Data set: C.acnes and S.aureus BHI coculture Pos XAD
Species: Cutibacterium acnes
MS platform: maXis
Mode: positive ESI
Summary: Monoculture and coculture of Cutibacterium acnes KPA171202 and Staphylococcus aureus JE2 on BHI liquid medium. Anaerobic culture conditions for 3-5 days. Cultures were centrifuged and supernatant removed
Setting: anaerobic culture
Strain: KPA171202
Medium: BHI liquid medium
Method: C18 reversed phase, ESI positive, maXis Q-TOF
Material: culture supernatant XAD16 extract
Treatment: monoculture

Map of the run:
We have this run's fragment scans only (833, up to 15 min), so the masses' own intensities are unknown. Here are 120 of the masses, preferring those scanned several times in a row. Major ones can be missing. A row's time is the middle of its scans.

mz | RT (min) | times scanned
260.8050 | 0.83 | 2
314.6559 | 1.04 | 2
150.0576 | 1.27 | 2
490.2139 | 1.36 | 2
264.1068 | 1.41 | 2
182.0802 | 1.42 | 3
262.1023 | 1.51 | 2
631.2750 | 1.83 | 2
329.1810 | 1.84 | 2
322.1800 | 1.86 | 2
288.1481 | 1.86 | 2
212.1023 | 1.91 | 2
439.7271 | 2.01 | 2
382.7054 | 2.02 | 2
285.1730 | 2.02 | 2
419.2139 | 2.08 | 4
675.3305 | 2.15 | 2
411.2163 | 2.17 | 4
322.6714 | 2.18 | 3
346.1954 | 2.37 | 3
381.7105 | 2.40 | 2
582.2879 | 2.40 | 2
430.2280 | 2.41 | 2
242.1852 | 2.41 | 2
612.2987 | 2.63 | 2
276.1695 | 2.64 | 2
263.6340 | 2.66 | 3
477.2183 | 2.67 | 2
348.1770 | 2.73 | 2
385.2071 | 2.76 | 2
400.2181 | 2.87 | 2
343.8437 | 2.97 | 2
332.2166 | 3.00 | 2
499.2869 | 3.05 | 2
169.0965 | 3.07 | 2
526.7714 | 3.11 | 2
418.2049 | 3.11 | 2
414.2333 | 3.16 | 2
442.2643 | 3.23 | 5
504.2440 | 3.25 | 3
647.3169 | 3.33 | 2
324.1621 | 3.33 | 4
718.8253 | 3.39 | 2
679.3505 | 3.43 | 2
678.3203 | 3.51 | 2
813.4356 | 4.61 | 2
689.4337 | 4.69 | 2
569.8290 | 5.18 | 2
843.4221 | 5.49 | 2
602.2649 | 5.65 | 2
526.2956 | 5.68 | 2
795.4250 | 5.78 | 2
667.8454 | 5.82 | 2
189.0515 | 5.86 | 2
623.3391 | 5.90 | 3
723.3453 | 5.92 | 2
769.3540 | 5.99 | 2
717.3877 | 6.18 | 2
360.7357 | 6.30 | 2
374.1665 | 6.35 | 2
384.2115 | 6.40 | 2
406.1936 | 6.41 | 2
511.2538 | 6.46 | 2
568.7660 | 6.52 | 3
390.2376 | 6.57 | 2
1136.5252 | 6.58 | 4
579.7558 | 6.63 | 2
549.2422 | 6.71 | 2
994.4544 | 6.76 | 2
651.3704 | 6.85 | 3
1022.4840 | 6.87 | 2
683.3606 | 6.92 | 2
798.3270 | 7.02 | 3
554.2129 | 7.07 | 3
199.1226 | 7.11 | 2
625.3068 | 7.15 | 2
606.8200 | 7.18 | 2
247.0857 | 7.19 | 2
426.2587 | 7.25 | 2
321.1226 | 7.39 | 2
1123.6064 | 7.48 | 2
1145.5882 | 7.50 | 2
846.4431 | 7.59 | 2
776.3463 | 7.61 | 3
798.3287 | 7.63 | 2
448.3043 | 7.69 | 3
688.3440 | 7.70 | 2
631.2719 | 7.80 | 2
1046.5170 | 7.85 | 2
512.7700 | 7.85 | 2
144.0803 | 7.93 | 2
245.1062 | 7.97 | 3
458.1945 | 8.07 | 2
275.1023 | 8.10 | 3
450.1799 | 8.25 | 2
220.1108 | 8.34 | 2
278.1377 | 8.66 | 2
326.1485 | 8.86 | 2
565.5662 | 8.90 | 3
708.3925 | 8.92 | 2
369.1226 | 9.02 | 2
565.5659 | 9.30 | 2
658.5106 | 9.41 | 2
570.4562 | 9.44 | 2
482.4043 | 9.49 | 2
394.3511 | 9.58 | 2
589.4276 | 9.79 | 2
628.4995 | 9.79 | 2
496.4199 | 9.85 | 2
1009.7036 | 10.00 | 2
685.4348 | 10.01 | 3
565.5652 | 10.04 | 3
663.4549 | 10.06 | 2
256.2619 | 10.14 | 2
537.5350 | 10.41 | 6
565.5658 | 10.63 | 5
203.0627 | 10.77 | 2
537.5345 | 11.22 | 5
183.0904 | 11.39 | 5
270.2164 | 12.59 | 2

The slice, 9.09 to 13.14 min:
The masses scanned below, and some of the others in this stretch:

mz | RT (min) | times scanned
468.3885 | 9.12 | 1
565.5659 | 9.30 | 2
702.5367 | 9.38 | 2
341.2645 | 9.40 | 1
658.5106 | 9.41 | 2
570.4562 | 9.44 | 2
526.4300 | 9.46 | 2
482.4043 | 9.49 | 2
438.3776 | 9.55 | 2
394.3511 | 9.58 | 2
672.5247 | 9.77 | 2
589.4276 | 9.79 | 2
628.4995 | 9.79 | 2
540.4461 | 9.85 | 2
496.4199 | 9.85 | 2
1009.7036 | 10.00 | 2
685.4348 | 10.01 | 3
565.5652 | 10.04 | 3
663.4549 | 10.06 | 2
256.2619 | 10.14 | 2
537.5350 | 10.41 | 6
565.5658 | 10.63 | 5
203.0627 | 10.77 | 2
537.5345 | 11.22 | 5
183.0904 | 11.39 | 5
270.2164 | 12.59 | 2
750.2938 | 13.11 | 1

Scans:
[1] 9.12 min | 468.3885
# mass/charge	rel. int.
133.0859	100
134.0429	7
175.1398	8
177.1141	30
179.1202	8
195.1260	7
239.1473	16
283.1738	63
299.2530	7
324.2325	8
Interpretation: The ion is C24H54NO7+. Class: Organooxygen compounds.
Annotated peaks:
  239.1473 C10H23O6+
  283.1738 C12H27O7+ (C12H27N lost)

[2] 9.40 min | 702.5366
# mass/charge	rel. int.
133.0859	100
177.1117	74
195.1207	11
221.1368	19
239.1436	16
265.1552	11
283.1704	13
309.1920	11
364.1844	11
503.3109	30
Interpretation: Tentative composition C35H76NO12+. A better scan would help confirm this.
Annotated peaks:
  133.0859 C6H13O3+
  177.1117 C8H17O4+
  221.1368 C10H21O5+
  309.1920 C17H27NO4+•
Chance of each structure for C35H72O12 [M+NH4]+:
  CCCCCCCCCCCCCOCCOCCOCCOCCOCCOCCOCCOCCOCCOCCOCCO 0.13
  CC(C)CCCCCCCCCCOCCOCCOCCOCCOCCOCCOCCOCCOCCOCCOCCO 0.03
  not listed 0.84

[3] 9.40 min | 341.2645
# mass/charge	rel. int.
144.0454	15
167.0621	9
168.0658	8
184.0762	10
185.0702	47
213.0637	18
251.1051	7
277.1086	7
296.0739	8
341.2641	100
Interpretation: Formula: undetermined. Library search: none.

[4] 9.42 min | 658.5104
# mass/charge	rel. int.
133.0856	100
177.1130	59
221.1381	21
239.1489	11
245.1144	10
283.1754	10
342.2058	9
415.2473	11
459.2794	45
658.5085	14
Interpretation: Tentative composition C33H72NO11+. A better scan would help confirm this.
Annotated peaks:
  133.0856 C6H13O3+
  221.1381 C10H21O5+
  239.1489 C10H23O6+
  283.1754 C12H27O7+
  459.2794 C20H43O11+ (C13H29N lost)
  658.5085 C33H72NO11+ (precursor)
Chance of each structure for C33H68O11 [M+NH4]+:
  C13-Alcohol-10-ethoxylate, CCCCCCCCCCCCCOCCOCCOCCOCCOCCOCCOCCOCCOCCOCCO 0.19
  not listed 0.81

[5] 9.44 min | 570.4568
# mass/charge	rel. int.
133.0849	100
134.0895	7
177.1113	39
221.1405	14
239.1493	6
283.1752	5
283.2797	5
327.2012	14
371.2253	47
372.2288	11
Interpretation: Ion C29H64NO9+, likely [M+NH4]+ of C29H60O9; structure open.
Annotated peaks:
  133.0849 C6H13O3+
  177.1113 C8H17O4+
  221.1405 C13H19NO2+•
  239.1493 C10H23O6+
  283.1752 C12H27O7+
  327.2012 C14H31O8+
  371.2253 C16H35O9+ (C13H29N lost)
Chance of each structure for C29H60O9 [M+NH4]+:
  CCCCCCCCCCCC(C)OCCOCCOCCOCCOCCOCCOCCOCCO 0.27
  CCCCCCCCCCCCCOCCOCCOCCOCCOCCOCCOCCOCCO 0.18
  not listed 0.55

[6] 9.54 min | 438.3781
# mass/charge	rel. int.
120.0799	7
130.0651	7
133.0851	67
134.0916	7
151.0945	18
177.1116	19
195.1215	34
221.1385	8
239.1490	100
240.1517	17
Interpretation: Ion C23H52NO6+, likely [M+NH4]+ of C23H48O6; structure open. Class: Organooxygen compounds.
Annotated peaks:
  195.1215 C8H19O5+
  239.1490 C10H23O6+ (C13H29N lost)
Chance of each structure for C23H48O6 [M+NH4]+:
  2-[2-[2-[2-(2-tridecoxyethoxy)ethoxy]ethoxy]ethoxy]ethanol, CCCCCCCCCCCCCOCCOCCOCCOCCOCCO 0.13
  CCCCCCCCCCCC(C)OCCOCCOCCOCCOCCO (in silico) 0.12
  not listed 0.75

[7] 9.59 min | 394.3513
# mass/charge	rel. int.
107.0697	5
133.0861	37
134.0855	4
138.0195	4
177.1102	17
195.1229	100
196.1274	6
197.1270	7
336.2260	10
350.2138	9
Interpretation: Tentative composition C21H48NO5+. A better scan would help confirm this.
Annotated peaks:
  107.0697 C4H11O3+
  195.1229 C8H19O5+ (C13H29N lost)
Chance of each structure for C21H44O5 [M+NH4]+:
  2-[2-[2-(2-tridecoxyethoxy)ethoxy]ethoxy]ethanol, CCCCCCCCCCCCCOCCOCCOCCOCCO 0.26
  not listed 0.74

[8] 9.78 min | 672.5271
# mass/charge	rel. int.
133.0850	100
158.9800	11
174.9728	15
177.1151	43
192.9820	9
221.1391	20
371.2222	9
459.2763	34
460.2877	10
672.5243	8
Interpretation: Tentative composition C34H74NO11+. A better scan would help confirm this.
Annotated peaks:
  133.0850 C6H13O3+
  177.1151 C11H15NO+•
  459.2763 C20H43O11+
  672.5243 C34H74NO11+ (precursor)

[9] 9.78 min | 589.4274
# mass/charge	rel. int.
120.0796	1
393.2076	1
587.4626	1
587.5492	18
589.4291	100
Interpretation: Tentative composition C30H62NaO9+. Another ion of the same compound would help confirm this.

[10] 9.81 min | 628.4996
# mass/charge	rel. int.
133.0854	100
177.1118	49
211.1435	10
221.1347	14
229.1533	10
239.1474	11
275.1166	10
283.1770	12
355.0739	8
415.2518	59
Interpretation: Tentative composition C32H70NO10+. A better scan would help confirm this.
Annotated peaks:
  133.0854 C6H13O3+
  177.1118 C8H17O4+
  239.1474 C10H23O6+
  283.1770 C15H25NO4+•
  415.2518 C18H39O10+
Chance of each structure for C32H66O10 [M+NH4]+:
  CCCCCCCCCCCCCCOCCOCCOCCOCCOCCOCCOCCOCCOCCO 0.27
  CC(C)(C)OCCCCCCCCCCCCOCCOCCOCCOCCOCCOCCOCCOCCO 0.03
  not listed 0.70

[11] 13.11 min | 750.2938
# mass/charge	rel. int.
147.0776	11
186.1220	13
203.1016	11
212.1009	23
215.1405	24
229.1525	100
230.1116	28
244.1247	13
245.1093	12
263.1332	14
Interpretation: Formula: undetermined. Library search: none.

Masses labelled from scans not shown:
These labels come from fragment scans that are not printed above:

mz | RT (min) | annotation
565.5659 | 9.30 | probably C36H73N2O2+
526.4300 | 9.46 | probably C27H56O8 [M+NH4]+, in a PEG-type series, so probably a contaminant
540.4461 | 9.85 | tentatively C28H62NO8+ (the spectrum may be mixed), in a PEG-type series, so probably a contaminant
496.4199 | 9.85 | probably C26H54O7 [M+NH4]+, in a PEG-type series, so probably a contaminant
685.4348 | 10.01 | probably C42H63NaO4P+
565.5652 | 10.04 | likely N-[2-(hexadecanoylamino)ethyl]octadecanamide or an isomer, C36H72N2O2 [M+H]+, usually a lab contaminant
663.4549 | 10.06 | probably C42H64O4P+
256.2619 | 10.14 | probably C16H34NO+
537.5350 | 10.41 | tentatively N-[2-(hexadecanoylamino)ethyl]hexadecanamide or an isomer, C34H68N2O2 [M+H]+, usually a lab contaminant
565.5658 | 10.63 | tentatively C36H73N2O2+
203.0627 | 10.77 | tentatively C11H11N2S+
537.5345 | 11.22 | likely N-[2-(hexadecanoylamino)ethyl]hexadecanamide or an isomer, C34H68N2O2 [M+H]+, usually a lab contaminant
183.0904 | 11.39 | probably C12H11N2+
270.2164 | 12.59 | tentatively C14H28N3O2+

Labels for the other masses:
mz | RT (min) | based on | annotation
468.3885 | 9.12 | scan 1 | C24H54NO7+, in a PEG-type series, so probably a contaminant
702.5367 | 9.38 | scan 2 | tentatively C35H76NO12+
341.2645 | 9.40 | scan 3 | no label
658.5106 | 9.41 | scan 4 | tentatively C33H72NO11+
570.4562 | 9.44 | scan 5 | probably C29H60O9 [M+NH4]+, in a PEG-type series, so probably a contaminant
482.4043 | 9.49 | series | probably an ethoxylated polymer, one of a series with steps of C2H4O
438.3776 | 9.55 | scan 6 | probably C23H48O6 [M+NH4]+, in a PEG-type series, so probably a contaminant
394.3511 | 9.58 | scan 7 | tentatively C21H48NO5+, in a PEG-type series, so probably a contaminant
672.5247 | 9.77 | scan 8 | tentatively C34H74NO11+, in a PEG-type series, so probably a contaminant
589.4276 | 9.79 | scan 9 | tentatively C30H62NaO9+
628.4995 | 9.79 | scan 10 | tentatively C32H70NO10+, in a PEG-type series, so probably a contaminant
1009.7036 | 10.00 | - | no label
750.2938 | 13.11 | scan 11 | no label